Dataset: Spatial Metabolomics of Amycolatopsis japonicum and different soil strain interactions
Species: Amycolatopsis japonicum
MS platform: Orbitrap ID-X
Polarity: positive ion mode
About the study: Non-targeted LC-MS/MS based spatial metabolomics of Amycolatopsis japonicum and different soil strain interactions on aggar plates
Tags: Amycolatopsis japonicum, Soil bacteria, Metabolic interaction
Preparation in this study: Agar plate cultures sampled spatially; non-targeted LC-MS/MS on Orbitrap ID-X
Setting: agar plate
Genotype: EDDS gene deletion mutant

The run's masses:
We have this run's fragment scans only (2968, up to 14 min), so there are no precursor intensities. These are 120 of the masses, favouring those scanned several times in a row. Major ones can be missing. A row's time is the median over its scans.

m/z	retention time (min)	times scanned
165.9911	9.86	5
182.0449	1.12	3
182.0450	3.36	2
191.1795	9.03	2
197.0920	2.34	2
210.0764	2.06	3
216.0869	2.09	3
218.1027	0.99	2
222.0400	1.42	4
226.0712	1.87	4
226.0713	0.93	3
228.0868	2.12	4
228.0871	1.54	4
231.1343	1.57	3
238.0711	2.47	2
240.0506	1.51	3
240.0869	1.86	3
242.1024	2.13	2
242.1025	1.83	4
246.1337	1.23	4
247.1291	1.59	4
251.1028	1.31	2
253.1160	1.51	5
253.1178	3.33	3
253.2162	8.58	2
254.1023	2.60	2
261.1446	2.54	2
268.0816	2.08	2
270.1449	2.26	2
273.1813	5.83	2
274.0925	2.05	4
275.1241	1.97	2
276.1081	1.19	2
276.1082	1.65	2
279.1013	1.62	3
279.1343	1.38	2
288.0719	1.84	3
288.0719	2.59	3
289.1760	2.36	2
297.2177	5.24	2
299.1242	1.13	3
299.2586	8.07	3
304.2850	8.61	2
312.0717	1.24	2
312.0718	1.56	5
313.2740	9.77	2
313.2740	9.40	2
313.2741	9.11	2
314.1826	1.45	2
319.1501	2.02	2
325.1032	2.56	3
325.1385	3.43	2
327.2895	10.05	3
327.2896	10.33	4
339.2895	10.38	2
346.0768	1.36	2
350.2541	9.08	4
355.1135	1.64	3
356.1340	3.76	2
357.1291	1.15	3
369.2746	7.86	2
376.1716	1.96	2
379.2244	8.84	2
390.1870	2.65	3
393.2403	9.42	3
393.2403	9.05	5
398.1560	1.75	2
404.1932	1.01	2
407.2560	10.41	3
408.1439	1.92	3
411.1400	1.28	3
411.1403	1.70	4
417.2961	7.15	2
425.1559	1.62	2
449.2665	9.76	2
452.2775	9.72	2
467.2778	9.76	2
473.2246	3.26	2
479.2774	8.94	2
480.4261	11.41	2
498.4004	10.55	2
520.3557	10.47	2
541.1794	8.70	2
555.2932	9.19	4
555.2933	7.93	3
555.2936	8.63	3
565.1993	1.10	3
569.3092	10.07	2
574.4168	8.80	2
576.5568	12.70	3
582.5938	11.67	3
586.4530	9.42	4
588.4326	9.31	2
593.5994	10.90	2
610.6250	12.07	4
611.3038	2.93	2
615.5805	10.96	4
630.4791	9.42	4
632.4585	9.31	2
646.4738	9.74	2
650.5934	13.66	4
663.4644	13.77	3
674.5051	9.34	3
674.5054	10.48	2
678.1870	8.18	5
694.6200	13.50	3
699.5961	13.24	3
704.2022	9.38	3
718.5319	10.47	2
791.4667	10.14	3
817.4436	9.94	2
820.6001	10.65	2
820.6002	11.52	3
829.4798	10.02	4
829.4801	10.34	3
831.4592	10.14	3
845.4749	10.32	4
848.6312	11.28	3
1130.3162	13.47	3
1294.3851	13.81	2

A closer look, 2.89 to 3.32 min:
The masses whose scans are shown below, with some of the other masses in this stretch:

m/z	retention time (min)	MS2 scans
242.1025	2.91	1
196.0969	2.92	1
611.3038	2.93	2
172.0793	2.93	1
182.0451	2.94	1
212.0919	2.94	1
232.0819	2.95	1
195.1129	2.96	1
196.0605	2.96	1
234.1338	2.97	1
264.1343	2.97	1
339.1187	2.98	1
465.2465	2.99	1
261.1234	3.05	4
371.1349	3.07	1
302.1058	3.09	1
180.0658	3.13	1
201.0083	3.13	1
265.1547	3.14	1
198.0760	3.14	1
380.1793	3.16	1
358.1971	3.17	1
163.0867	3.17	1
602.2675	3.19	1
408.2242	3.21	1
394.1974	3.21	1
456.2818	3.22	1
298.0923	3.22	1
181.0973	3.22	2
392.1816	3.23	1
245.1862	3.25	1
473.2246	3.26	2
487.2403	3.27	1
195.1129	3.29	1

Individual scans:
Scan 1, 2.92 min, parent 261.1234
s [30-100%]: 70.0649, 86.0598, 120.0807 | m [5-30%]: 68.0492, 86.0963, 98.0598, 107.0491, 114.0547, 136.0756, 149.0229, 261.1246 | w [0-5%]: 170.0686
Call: Composition C14H17N2O3+; not identified further.
Peak formulas, by exact mass:
  68.0492 C4H6N+ (C10H11NO3 lost)
  70.0649 C4H8N+ (C10H9NO3 lost)
  86.0598 C4H8NO+ (C10H9NO2 lost)
  86.0963 C5H12N+ (C9H5NO3 lost)
  98.0598 C5H8NO+ (C9H9NO2 lost)
  107.0491 C7H7O+ (C7H10N2O2 lost)
  114.0547 C5H8NO2+ (C9H9NO lost)
  120.0807 C8H10N+ (C6H7NO3 lost)
  136.0756 C8H10NO+ (C6H7NO2 lost)
  149.0229 C8H5O3+ (C6H12N2 lost)
  261.1246 precursor

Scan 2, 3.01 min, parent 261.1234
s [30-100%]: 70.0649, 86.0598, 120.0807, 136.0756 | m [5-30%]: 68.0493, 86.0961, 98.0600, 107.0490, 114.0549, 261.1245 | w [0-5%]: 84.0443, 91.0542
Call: Composition C14H17N2O3+; not identified further. Likely class: Carboxylic acids and derivatives.
Peak formulas, by exact mass:
  68.0493 C4H6N+ (C10H11NO3 lost)
  70.0649 C4H8N+ (C10H9NO3 lost)
  84.0443 C4H6NO+ (C10H11NO2 lost)
  86.0598 C4H8NO+ (C10H9NO2 lost)
  86.0961 C5H12N+ (C9H5NO3 lost)
  91.0542 C7H7+ (C7H10N2O3 lost)
  98.0600 C5H8NO+ (C9H9NO2 lost)
  107.0490 C7H7O+ (C7H10N2O2 lost)
  114.0549 C5H8NO2+ (C9H9NO lost)
  120.0807 C8H10N+ (C6H7NO3 lost)
  136.0756 C8H10NO+ (C6H7NO2 lost)
  261.1245 precursor

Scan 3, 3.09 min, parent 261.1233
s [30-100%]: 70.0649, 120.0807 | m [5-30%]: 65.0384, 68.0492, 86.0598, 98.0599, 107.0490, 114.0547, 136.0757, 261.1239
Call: Composition C14H17N2O3+; not identified further.
Peak formulas, by exact mass:
  65.0384 C5H5+ (C9H12N2O3 lost)
  68.0492 C4H6N+ (C10H11NO3 lost)
  70.0649 C4H8N+ (C10H9NO3 lost)
  86.0598 C4H8NO+ (C10H9NO2 lost)
  98.0599 C5H8NO+ (C9H9NO2 lost)
  107.0490 C7H7O+ (C7H10N2O2 lost)
  114.0547 C5H8NO2+ (C9H9NO lost)
  120.0807 C8H10N+ (C6H7NO3 lost)
  136.0757 C8H10NO+ (C6H7NO2 lost)
  261.1239 precursor

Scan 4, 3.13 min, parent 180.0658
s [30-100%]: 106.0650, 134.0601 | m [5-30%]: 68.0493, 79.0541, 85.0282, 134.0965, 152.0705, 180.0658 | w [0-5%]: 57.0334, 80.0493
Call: Composition C9H10NO3+; not identified further.
Chance of each structure:
  2-pyrrol-1-ylpentanedioic acid, O=C(O)CCC(C(=O)O)n1cccc1 as [M+H-H2O]+ 21%
  8-oxo-6,7-dihydro-5H-indolizine-5-carboxylic acid, O=C1CCC(C(=O)O)n2cccc21 as [M+H]+ 3%
  other 76%
Peak formulas, by exact mass:
  57.0334 C3H5O+ (C6H5NO2 lost)
  68.0493 C4H6N+ (C5H4O3 lost)
  79.0541 C6H7+ (C3H3NO3 lost)
  80.0493 C5H6N+ (C4H4O3 lost)
  85.0282 C4H5O2+ (C5H5NO lost)
  106.0650 C7H8N+ (C2H2O3 lost)
  134.0601 C8H8NO+ (CH2O2 lost)
  152.0705 C8H10NO2+ (CO lost)
  180.0658 precursor

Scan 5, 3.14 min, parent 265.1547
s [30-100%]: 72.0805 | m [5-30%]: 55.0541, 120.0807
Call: Composition C14H21N2O3+; not identified further. Likely class: Carboxylic acids and derivatives.
Peak formulas, by exact mass:
  55.0541 C4H7+
  72.0805 C4H10N+ (C10H11NO3 lost)
  120.0807 C8H10N+ (C6H11NO3 lost)

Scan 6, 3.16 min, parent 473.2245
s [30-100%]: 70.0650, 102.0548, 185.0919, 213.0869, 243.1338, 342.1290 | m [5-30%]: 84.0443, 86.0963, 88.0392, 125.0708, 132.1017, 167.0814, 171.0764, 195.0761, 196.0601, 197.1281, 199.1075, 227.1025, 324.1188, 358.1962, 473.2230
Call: Likely formula C20H32N4O9 ([M+H]+, ion C20H33N4O9+).
Peak formulas, by exact mass:
  70.0650 C4H8N+
  84.0443 C4H6NO+
  86.0963 C5H12N+
  88.0392 C3H6NO2+
  102.0548 C4H8NO2+
  125.0708 C6H9N2O+
  132.1017 C6H14NO2+
  167.0814 C8H11N2O2+
  171.0764 C7H11N2O3+
  185.0919 C8H13N2O3+
  195.0761 C9H11N2O3+
  196.0601 C9H10NO4+
  197.1281 C10H17N2O2+
  199.1075 C9H15N2O3+
  213.0869 C9H13N2O4+
  227.1025 C10H15N2O4+
  243.1338 C11H19N2O4+
  324.1188 C14H18N3O6+ (C6H15NO3 lost)
  342.1290 C14H20N3O7+ (C6H13NO2 lost)
  358.1962 C16H28N3O6+ (C4H5NO3 lost)
  473.2230 precursor

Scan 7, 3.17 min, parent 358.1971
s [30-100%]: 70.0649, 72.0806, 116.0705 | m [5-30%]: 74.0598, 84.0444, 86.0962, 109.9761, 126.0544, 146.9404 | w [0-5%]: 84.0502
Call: Likely formula C16H27N3O6 ([M+H]+, ion C16H28N3O6+).
Peak formulas, by exact mass:
  70.0649 C4H8N+
  72.0806 C4H10N+
  74.0598 C3H8NO+
  84.0444 C4H6NO+
  86.0962 C5H12N+
  116.0705 C5H10NO2+
  126.0544 C6H8NO2+

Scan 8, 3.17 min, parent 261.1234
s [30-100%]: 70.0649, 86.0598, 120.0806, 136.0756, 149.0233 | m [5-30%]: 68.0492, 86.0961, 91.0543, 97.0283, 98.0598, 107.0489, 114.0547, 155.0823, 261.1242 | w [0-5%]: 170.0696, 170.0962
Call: Composition C14H17N2O3+; not identified further.
Peak formulas, by exact mass:
  68.0492 C4H6N+ (C10H11NO3 lost)
  70.0649 C4H8N+ (C10H9NO3 lost)
  86.0598 C4H8NO+ (C10H9NO2 lost)
  86.0961 C5H12N+ (C9H5NO3 lost)
  91.0543 C7H7+ (C7H10N2O3 lost)
  97.0283 C5H5O2+ (C9H12N2O lost)
  98.0598 C5H8NO+ (C9H9NO2 lost)
  107.0489 C7H7O+ (C7H10N2O2 lost)
  114.0547 C5H8NO2+ (C9H9NO lost)
  120.0806 C8H10N+ (C6H7NO3 lost)
  136.0756 C8H10NO+ (C6H7NO2 lost)
  149.0233 C8H5O3+ (C6H12N2 lost)
  155.0823 C7H11N2O2+ (C7H6O lost)
  170.0962 C12H12N+ (C2H5NO3 lost)
  261.1242 precursor

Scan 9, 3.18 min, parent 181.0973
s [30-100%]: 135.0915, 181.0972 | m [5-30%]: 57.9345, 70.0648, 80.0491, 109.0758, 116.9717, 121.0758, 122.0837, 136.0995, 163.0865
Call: Composition C9H13N2O2+; not identified further. Likely class: Diazines.
Peak formulas, by exact mass:
  70.0648 C4H8N+ (C5H5NO2 lost)
  80.0491 C5H6N+ (C4H7NO2 lost)
  109.0758 C6H9N2+ (C3H4O2 lost)
  121.0758 C7H9N2+ (C2H4O2 lost)
  122.0837 C7H10N2+•
  135.0915 C8H11N2+ (CH2O2 lost)
  136.0995 C8H12N2+•
  163.0865 C9H11N2O+ (H2O lost)
  181.0972 precursor

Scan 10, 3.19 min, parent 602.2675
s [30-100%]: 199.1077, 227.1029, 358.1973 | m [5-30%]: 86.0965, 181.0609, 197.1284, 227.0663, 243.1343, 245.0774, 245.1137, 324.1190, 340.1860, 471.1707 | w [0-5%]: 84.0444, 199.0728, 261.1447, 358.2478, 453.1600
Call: Likely formula C25H39N5O12 ([M+H]+, ion C25H40N5O12+).
Peak formulas, by exact mass:
  84.0444 C4H6NO+
  86.0965 C5H12N+
  181.0609 C8H9N2O3+
  197.1284 C10H17N2O2+
  199.1077 C9H15N2O3+
  227.0663 C9H11N2O5+
  227.1029 C10H15N2O4+
  243.1343 C11H19N2O4+
  245.0774 C9H13N2O6+
  245.1137 C10H17N2O5+
  261.1447 C11H21N2O5+
  324.1190 C14H18N3O6+
  340.1860 C16H26N3O5+
  358.1973 C16H28N3O6+
  358.2478 C21H32N3O2+
  453.1600 C19H25N4O9+ (C6H15NO3 lost)
  471.1707 C19H27N4O10+ (C6H13NO2 lost)

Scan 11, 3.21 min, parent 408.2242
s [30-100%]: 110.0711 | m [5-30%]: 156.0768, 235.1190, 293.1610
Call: Likely formula C19H29N5O5 ([M+H]+, ion C19H30N5O5+).
Chance of each structure for C19H29N5O5 [M+H]+:
  CCC(C)C(NC(C)=O)C(=O)NC(Cc1cnc[nH]1)C(=O)N1CCCC1C(=O)O (in silico) 9%
  CC(=O)NC(CC(C)C)C(=O)NC(Cc1cnc[nH]1)C(=O)N1CCCC1C(=O)O (in silico) 6%
  other 85%
Peak formulas, by exact mass:
  110.0711 C5H8N3+
  156.0768 C6H10N3O2+
  235.1190 C11H15N4O2+ (C8H15NO3 lost)
  293.1610 C14H21N4O3+ (C5H9NO2 lost)

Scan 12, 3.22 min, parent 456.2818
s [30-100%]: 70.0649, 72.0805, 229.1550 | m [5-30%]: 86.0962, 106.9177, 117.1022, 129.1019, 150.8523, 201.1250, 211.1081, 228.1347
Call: Composition C21H38N5O6+; not identified further.
Peak formulas, by exact mass:
  70.0649 C4H8N+
  72.0805 C4H10N+
  86.0962 C5H12N+
  117.1022 C5H13N2O+
  129.1019 C6H13N2O+
  211.1081 C10H15N2O3+
  228.1347 C10H18N3O3+
  229.1550 C11H21N2O3+

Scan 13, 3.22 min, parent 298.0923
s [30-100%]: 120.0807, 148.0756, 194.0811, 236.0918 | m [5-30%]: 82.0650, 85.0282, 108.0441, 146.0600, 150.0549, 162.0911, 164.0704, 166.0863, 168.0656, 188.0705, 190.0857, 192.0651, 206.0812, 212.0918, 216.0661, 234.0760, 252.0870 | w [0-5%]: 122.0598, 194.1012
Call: Likely formula C13H15NO7 ([M+H]+, ion C13H16NO7+).
Peak formulas, by exact mass:
  82.0650 C5H8N+
  85.0282 C4H5O2+
  108.0441 C6H6NO+ (C7H10O6 lost)
  120.0807 C8H10N+ (C5H6O7 lost)
  122.0598 C7H8NO+ (C6H8O6 lost)
  146.0600 C9H8NO+ (C4H8O6 lost)
  148.0756 C9H10NO+ (C4H6O6 lost)
  150.0549 C8H8NO2+ (C5H8O5 lost)
  162.0911 C10H12NO+ (C3H4O6 lost)
  164.0704 C9H10NO2+ (C4H6O5 lost)
  166.0863 C9H12NO2+ (C4H4O5 lost)
  168.0656 C8H10NO3+ (C5H6O4 lost)
  188.0705 C11H10NO2+ (C2H6O5 lost)
  190.0857 C11H12NO2+ (C2H4O5 lost)
  192.0651 C10H10NO3+ (C3H6O4 lost)
  194.0811 C10H12NO3+ (C3H4O4 lost)
  206.0812 C11H12NO3+ (C2H4O4 lost)
  212.0918 C10H14NO4+ (C3H2O3 lost)
  216.0661 C12H10NO3+
  234.0760 C12H12NO4+ (CH2O2 + H2O lost)
  236.0918 C12H14NO4+ (CH2O3 lost)
  252.0870 C12H14NO5+ (CH2O2 lost)

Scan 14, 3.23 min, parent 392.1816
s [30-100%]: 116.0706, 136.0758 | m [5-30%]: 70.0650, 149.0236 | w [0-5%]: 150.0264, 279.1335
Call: Best ion formula, uncertain: C19H26N3O6+.
Peak formulas, by exact mass:
  70.0650 C4H8N+
  116.0706 C5H10NO2+
  136.0758 C8H10NO+
  149.0236 C8H5O3+
  279.1335 C14H19N2O4+ (C5H7NO2 lost)

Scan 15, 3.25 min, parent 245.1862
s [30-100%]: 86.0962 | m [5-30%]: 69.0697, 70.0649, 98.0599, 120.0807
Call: Likely formula C12H24N2O3 ([M+H]+, ion C12H25N2O3+).
Chance of each structure for C12H24N2O3 [M+H]+:
  Isoleucylisoleucine, CCC(C)C(N)C(=O)NC(C(=O)O)C(C)CC 8%
  H-Leu-Ile-OH, CCC(C)C(NC(=O)C(N)CC(C)C)C(=O)O 6%
  Leucylleucine, CC(C)CC(N)C(=O)NC(CC(C)C)C(=O)O 5%
  H-Ile-Leu-OH, CCC(C)C(N)C(=O)NC(CC(C)C)C(=O)O 4%
  other 77%
Peak formulas, by exact mass:
  69.0697 C5H9+ (C7H16N2O3 lost)
  70.0649 C4H8N+ (C8H17NO3 lost)
  86.0962 C5H12N+ (C7H13NO3 lost)
  98.0599 C5H8NO+ (C7H17NO2 lost)
  120.0807 C8H10N+

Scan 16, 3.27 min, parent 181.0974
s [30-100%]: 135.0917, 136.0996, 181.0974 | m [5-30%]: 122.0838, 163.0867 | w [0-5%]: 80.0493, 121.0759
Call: Composition C9H13N2O2+; not identified further.
Peak formulas, by exact mass:
  80.0493 C5H6N+ (C4H7NO2 lost)
  121.0759 C7H9N2+ (C2H4O2 lost)
  122.0838 C7H10N2+•
  135.0917 C8H11N2+ (CH2O2 lost)
  136.0996 C8H12N2+•
  163.0867 C9H11N2O+ (H2O lost)
  181.0974 precursor

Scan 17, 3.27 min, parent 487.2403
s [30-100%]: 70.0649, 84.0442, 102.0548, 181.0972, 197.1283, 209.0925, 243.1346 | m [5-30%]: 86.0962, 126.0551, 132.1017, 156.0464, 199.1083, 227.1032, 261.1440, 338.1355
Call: Best ion formula, uncertain: C21H35N4O9+.
Peak formulas, by exact mass:
  70.0649 C4H8N+
  84.0442 C4H6NO+
  86.0962 C5H12N+
  102.0548 C4H8NO2+
  126.0551 C6H8NO2+
  132.1017 C6H14NO2+
  181.0972 C9H13N2O2+
  197.1283 C10H17N2O2+
  199.1083 C9H15N2O3+
  209.0925 C10H13N2O3+
  227.1032 C10H15N2O4+
  243.1346 C11H19N2O4+
  261.1440 C11H21N2O5+

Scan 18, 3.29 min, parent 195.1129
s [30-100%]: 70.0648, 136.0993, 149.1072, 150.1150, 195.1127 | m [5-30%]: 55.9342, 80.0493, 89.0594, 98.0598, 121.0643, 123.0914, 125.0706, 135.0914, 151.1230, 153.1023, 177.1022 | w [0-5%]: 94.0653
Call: Likely formula C10H14N2O2 ([M+H]+, ion C10H15N2O2+). Likely class: Diazines.
Peak formulas, by exact mass:
  70.0648 C4H8N+ (C6H7NO2 lost)
  80.0493 C5H6N+ (C5H9NO2 lost)
  94.0653 C6H8N+ (C4H7NO2 lost)
  98.0598 C5H8NO+ (C5H7NO lost)
  121.0643 C8H9O+ (C2H6N2O lost)
  123.0914 C7H11N2+ (C3H4O2 lost)
  125.0706 C6H9N2O+ (C4H6O lost)
  135.0914 C8H11N2+ (C2H4O2 lost)
  136.0993 C8H12N2+•
  149.1072 C9H13N2+ (CH2O2 lost)
  150.1150 C9H14N2+•
  151.1230 C9H15N2+ (CO2 lost)
  153.1023 C8H13N2O+ (C2H2O lost)
  177.1022 C10H13N2O+ (H2O lost)
  195.1127 precursor

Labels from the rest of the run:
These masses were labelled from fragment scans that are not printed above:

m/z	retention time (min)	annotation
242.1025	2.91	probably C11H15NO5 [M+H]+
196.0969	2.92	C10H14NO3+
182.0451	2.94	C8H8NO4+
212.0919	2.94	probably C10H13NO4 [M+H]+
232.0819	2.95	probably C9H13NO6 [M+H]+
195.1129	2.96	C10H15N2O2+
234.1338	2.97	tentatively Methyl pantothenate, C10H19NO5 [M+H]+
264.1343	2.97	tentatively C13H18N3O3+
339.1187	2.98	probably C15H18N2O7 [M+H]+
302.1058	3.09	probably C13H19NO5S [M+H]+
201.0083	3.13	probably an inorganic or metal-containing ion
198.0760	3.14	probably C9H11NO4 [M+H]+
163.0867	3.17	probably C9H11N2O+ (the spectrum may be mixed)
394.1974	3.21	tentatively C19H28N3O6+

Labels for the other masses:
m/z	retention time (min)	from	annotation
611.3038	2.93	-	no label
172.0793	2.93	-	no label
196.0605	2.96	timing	probably [M+H-2H2O]+ of the molecule that gives 232.0819 (C9H13NO6)
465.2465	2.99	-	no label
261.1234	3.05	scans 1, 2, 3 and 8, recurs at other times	C14H17N2O3+ (perhaps background, or a peak's tail)
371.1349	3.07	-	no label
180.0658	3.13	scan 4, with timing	probably [M+H-H2O]+ of the molecule that gives 198.0760 (C9H11NO4)
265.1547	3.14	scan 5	C14H21N2O3+
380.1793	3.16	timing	probably [M+Na]+ of the molecule that gives 358.1971 (C16H27N3O6)
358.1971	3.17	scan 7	probably C16H27N3O6 [M+H]+
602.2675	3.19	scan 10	probably C25H39N5O12 [M+H]+
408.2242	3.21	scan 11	probably C19H29N5O5 [M+H]+
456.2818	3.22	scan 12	C21H38N5O6+
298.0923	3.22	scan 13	probably C13H15NO7 [M+H]+
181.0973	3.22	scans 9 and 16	C9H13N2O2+
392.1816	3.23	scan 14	tentatively C19H26N3O6+
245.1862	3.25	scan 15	probably C12H24N2O3 [M+H]+
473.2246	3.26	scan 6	probably C20H32N4O9 [M+H]+
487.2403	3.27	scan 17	tentatively C21H35N4O9+
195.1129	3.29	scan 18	probably C10H14N2O2 [M+H]+

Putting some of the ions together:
- At 2.95 min, 2 masses probably come from one molecule, C9H13NO6: 232.0819 [M+H]+ and 196.0605 [M+H-2H2O]+.
- At 3.14 min, 2 masses probably come from one molecule, C9H11NO4: 198.0760 [M+H]+ and 180.0658 [M+H-H2O]+.
- At 3.17 min, 2 masses probably come from one molecule, C16H27N3O6: 358.1971 [M+H]+ and 380.1793 [M+Na]+.